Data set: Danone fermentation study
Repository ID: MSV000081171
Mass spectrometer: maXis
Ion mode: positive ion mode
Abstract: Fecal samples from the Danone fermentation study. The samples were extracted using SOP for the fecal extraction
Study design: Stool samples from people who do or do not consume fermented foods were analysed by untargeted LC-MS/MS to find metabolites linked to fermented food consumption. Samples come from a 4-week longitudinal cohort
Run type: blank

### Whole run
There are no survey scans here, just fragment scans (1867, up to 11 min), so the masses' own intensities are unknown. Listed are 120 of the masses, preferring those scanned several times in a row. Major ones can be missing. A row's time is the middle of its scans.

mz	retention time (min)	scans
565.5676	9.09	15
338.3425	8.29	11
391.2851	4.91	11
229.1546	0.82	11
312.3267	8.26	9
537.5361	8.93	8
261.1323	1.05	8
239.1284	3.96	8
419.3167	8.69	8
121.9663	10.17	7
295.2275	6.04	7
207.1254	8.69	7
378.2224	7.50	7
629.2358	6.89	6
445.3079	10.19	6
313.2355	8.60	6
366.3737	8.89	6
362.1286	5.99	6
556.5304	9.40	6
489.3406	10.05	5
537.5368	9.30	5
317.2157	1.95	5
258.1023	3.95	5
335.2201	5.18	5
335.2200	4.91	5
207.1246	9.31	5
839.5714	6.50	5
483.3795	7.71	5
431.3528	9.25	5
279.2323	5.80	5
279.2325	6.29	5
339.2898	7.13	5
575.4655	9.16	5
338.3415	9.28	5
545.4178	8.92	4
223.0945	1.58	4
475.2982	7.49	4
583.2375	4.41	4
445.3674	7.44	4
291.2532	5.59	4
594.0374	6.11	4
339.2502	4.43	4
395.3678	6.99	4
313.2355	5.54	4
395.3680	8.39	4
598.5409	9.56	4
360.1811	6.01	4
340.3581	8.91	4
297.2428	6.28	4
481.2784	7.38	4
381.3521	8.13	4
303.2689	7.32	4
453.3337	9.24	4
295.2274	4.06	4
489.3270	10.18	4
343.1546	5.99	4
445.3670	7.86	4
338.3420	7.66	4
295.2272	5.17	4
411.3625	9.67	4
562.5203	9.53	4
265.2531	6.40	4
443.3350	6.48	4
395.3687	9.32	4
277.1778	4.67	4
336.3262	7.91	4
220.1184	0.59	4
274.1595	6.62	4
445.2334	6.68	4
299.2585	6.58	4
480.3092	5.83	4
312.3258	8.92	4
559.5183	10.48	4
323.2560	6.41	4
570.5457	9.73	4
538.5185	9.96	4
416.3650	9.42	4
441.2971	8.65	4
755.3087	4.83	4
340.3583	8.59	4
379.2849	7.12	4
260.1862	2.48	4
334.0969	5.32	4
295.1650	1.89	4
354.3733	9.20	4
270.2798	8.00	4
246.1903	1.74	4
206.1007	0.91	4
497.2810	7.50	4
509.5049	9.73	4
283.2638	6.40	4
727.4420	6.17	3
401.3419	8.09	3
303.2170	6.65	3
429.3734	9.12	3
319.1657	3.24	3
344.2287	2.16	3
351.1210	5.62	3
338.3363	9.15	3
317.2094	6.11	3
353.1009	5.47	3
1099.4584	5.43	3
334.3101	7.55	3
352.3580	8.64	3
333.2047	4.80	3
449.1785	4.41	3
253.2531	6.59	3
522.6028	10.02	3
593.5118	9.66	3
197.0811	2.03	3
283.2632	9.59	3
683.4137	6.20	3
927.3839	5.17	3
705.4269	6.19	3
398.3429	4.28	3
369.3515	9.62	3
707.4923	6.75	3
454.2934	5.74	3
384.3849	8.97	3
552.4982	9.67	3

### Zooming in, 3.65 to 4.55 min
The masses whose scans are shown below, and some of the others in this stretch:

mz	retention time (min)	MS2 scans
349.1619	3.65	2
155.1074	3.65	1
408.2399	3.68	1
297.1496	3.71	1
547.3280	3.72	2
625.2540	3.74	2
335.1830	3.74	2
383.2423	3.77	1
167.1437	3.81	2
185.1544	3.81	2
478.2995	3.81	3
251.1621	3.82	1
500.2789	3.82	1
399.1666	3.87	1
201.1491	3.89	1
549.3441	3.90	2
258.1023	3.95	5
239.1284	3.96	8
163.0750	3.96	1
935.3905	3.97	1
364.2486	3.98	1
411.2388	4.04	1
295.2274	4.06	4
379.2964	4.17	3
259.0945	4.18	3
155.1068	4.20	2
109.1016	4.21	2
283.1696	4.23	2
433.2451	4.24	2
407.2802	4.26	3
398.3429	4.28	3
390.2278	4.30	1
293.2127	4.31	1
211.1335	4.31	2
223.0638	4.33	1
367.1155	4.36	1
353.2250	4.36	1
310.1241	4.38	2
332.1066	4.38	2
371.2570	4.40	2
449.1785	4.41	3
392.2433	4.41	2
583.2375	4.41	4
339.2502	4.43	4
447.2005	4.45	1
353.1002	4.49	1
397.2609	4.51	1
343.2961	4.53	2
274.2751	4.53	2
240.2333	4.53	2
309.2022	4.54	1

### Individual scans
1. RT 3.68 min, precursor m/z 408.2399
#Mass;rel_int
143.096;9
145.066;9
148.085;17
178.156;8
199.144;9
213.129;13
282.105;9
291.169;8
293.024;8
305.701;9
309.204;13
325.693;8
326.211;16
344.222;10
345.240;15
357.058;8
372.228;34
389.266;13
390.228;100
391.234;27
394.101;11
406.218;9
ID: No formula scored well. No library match.

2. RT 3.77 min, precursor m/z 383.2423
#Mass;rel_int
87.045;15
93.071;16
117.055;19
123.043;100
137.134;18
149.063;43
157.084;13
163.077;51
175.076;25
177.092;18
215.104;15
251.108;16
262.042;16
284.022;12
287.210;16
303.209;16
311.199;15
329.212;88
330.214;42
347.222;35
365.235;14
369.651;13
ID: Best ion formula, uncertain: C21H35O6+.

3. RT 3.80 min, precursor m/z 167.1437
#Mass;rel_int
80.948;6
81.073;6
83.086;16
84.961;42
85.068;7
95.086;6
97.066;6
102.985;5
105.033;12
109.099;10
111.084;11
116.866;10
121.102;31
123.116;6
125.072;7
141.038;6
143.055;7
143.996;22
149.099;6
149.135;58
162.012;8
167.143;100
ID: Ion C11H19O+, likely [M+H]+ of C11H18O; structure open.

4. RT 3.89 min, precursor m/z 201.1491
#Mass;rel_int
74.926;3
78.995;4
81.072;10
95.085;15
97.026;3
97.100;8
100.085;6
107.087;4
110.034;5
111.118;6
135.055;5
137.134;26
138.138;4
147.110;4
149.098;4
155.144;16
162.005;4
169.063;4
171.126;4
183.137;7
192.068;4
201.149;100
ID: Ion C11H21O3+, likely [M+H]+ of C11H20O3; structure open.

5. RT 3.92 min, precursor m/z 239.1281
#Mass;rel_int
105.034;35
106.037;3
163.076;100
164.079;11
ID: Ion C13H19O4+, likely [M+H]+ of C13H18O4; structure open. Likely class: Benzene and substituted derivatives.
Annotated peaks:
105.034 C7H5O+ loss of C6H14O3
163.076 C10H11O2+ loss of C3H8O2

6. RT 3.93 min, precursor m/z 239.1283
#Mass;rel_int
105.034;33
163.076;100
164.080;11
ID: Ion C13H19O4+, likely [M+H]+ of C13H18O4; structure open.
Annotated peaks:
105.034 C7H5O+ loss of C6H14O3
163.076 C10H11O2+ loss of C3H8O2

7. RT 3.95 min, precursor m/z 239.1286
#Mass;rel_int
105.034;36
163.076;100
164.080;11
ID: Ion C13H19O4+, likely [M+H]+ of C13H18O4; structure open. Likely class: Benzene and substituted derivatives.
Annotated peaks:
105.034 C7H5O+ loss of C6H14O3
163.076 C10H11O2+ loss of C3H8O2

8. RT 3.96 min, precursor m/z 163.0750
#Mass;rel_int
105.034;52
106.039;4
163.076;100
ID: Composition C10H11O2+; not identified further. May be an in-source fragment.
Annotated peaks:
105.034 C7H5O+ loss of C3H6O
163.076 C10H11O2+ precursor

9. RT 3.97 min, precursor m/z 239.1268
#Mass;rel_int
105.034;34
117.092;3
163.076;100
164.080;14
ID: Ion C13H19O4+, likely [M+H]+ of C13H18O4; structure open. Likely class: Benzene and substituted derivatives.
Annotated peaks:
105.034 C7H5O+ loss of C6H14O3
163.076 C10H11O2+ loss of C3H8O2

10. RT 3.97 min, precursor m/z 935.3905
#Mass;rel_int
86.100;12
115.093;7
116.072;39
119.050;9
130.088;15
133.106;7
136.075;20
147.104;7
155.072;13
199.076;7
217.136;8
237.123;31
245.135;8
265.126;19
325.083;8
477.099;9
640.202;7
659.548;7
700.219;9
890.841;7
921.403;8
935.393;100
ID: Low-mass fragments fit 155.072 C8H11O3+, 116.072 C5H10NO2+. No formula scored well. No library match.

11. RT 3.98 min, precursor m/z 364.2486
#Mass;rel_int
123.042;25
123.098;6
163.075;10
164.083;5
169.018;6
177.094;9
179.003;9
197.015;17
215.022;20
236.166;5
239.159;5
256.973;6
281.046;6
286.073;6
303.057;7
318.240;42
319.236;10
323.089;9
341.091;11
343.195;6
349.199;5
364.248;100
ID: Best ion formula, uncertain: C21H34NO4+.

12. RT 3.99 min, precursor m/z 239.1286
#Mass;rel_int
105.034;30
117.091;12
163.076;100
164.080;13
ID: Ion C13H19O4+, likely [M+H]+ of C13H18O4; structure open. Likely class: Benzene and substituted derivatives.
Annotated peaks:
105.034 C7H5O+ loss of C6H14O3
117.091 C6H13O2+ loss of C7H6O2
163.076 C10H11O2+ loss of C3H8O2

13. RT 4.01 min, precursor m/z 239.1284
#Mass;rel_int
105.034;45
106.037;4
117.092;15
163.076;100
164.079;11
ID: Ion C13H19O4+, likely [M+H]+ of C13H18O4; structure open.
Annotated peaks:
105.034 C7H5O+ loss of C6H14O3
117.092 C6H13O2+ loss of C7H6O2
163.076 C10H11O2+ loss of C3H8O2

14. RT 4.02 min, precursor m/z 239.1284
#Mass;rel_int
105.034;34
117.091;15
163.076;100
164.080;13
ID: Ion C13H19O4+, likely [M+H]+ of C13H18O4; structure open. Likely class: Benzene and substituted derivatives.
Annotated peaks:
105.034 C7H5O+ loss of C6H14O3
117.091 C6H13O2+ loss of C7H6O2
163.076 C10H11O2+ loss of C3H8O2

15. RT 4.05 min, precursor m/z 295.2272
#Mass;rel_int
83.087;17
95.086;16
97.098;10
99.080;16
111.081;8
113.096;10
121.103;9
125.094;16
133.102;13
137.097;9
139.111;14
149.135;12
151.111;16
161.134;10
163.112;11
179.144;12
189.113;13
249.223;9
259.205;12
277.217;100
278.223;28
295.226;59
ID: C18H30O3, [M+H]+: FA 18:3;O or an isomer (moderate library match). Only the carbons, unsaturation and extra oxygens of the chain are known.
Annotated peaks:
83.087 C6H11+
95.086 C7H11+
99.080 C6H11O+ loss of C12H20O2
111.081 C7H11O+ loss of C11H20O2
121.103 C9H13+ loss of C9H18O3
133.102 C10H13+ loss of C8H18O3
137.097 C9H13O+ loss of C9H18O2
161.134 C12H17+ loss of C6H14O3
163.112 C11H15O+ loss of C7H16O2
179.144 C12H19O+ loss of C6H12O2
249.223 C17H29O+ loss of CH2O2
277.217 C18H29O2+ loss of H2O
295.226 C18H31O3+ precursor

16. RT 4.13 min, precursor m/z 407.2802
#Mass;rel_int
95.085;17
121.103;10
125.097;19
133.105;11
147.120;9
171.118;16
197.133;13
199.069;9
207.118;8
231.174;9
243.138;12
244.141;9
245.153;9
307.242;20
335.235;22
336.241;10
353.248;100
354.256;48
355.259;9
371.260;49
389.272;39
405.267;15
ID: Composition C24H39O5+; not identified further.
Chance of each structure:
CC(CCC(=O)O)C1CCC2C3C(O)C(O)C4CC(O)CCC4(C)C3CC(O)C12C as [M+H-H2O]+ 7%
3-alpha-7-beta-12-keto, CC(CCC(=O)O)C1CCC2C3C(O)CC4CC(O)CCC4(C)C3CC(=O)C12C as [M+H]+ 6%
3alpha,12beta-Dihydroxy-11-oxo-5beta-cholan-24-oic Acid, CC(CCC(=O)O)C1CCC2C3CCC4CC(O)CCC4(C)C3C(=O)C(O)C12C as [M+H]+ 5%
7-Ketodeoxycholic acid, CC(CCC(=O)O)C1CCC2C3C(=O)CC4CC(O)CCC4(C)C3CC(O)C12C as [M+H]+ 4%
something else 78%
Annotated peaks:
125.097 C8H13O+
171.118 C13H15+
197.133 C15H17+
207.118 C16H15+
231.174 C16H23O+ loss of C8H16O4
245.153 C16H21O2+ loss of C8H18O3
307.242 C23H31+
353.248 C24H33O2+ loss of 3 H2O
354.256 C24H34O2+•
371.260 C24H35O3+ loss of 2 H2O
389.272 C24H37O4+ loss of H2O

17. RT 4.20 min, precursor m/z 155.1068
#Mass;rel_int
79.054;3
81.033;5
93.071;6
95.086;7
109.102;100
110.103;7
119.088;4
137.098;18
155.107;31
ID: Ion C9H15O2+, likely [M+H]+ of C9H14O2; structure open.
Chance of each structure for C9H14O2 [M+H]+:
2-nonen-4-olide, CCCCCC1C=CC(=O)O1 43%
2-butan-2-yl-2,3-dihydropyran-6-one, CCC(C)C1CC=CC(=O)O1 5%
2-butyl-3-methyl-2H-furan-5-one, CCCCC1OC(=O)C=C1C 3%
something else 49%
Annotated peaks:
81.033 C5H5O+ loss of C4H10O
93.071 C7H9+ loss of C2H6O2
95.086 C7H11+ loss of C2H4O2
109.102 C8H13+ loss of CH2O2
137.098 C9H13O+ loss of H2O
155.107 C9H15O2+ precursor

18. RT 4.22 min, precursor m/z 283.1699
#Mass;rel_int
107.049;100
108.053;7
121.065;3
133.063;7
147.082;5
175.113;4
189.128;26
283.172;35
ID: Composition C19H23O2+; not identified further.
Chance of each structure for C19H24O3 [M+H-H2O]+:
Centrolobol, Oc1ccc(CCCCC(O)CCc2ccc(O)cc2)cc1 10%
something else 90%
Annotated peaks:
107.049 C7H7O+ loss of C12H16O
147.082 C10H11O+ loss of C9H12O
189.128 C13H17O+ loss of C6H6O
283.172 C19H23O2+ precursor

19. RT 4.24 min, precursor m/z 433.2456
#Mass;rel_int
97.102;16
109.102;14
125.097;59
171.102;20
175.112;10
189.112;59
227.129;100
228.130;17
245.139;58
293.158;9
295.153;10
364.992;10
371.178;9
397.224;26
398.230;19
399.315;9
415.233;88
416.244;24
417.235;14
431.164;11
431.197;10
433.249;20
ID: Best ion formula, uncertain: C21H37O9+.
Annotated peaks:
97.102 C7H13+
109.102 C8H13+
125.097 C8H13O+
171.102 C9H15O3+
175.112 C12H15O+
189.112 C9H17O4+
227.129 C12H19O4+
245.139 C12H21O5+ loss of C9H16O4
397.224 C21H33O7+ loss of 2 H2O
398.230 C21H34O7+•
415.233 C21H35O8+ loss of H2O
416.244 C21H36O8+•
433.249 C21H37O9+ precursor

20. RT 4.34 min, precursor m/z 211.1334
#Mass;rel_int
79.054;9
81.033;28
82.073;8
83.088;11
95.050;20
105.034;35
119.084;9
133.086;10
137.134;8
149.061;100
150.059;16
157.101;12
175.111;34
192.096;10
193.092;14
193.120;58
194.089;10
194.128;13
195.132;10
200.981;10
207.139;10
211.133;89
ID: Composition C12H19O3+; not identified further.
Annotated peaks:
79.054 C6H7+ loss of C6H12O3
81.033 C5H5O+ loss of C7H14O2
95.050 C6H7O+ loss of C6H12O2
105.034 C7H5O+
137.134 C10H17+ loss of C2H2O3
149.061 C9H9O2+
157.101 C12H13+ loss of 3 H2O
211.133 C12H19O3+ precursor

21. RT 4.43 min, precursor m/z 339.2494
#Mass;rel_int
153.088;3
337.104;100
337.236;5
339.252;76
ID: Best ion formula, uncertain: C18H36NaO4+.

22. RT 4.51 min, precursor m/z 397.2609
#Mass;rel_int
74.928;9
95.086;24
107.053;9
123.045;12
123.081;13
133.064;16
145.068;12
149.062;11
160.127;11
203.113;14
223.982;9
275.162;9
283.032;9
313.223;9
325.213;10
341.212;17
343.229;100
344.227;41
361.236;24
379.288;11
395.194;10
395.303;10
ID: Low-mass fragments fit 123.045 C7H7O2+, 95.086 C7H11+. No formula scored well. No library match.

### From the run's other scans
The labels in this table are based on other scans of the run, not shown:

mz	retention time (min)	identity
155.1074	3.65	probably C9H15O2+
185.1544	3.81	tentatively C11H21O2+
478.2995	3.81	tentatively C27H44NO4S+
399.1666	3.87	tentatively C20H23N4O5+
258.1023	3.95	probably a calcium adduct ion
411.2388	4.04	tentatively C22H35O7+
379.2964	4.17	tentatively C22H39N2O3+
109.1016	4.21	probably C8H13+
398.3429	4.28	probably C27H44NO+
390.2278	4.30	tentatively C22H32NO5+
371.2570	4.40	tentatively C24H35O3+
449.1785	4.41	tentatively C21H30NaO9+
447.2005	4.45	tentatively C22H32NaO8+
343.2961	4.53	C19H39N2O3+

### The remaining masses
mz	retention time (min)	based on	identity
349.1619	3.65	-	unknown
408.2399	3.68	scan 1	unknown
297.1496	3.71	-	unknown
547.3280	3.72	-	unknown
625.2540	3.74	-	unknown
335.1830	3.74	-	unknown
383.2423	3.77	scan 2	tentatively C21H35O6+
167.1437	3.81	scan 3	probably C11H18O [M+H]+
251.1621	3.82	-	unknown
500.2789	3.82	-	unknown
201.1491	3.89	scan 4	probably C11H20O3 [M+H]+
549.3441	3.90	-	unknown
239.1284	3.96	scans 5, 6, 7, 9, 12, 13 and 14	probably C13H18O4 [M+H]+
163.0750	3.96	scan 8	probably C10H11O2+
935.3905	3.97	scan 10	unknown
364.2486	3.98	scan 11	tentatively C21H34NO4+
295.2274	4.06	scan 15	tentatively FA 18:3;O or an isomer, C18H30O3 [M+H]+
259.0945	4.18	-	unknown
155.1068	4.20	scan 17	probably C9H14O2 [M+H]+
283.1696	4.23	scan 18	C19H23O2+
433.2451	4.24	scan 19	tentatively C21H37O9+
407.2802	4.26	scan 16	C24H39O5+
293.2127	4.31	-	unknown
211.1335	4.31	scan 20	C12H19O3+
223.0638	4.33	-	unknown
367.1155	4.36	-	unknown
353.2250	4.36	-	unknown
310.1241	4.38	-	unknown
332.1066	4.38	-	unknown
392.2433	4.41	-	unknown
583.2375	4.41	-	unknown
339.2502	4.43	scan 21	tentatively C18H36NaO4+
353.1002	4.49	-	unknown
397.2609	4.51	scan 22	unknown
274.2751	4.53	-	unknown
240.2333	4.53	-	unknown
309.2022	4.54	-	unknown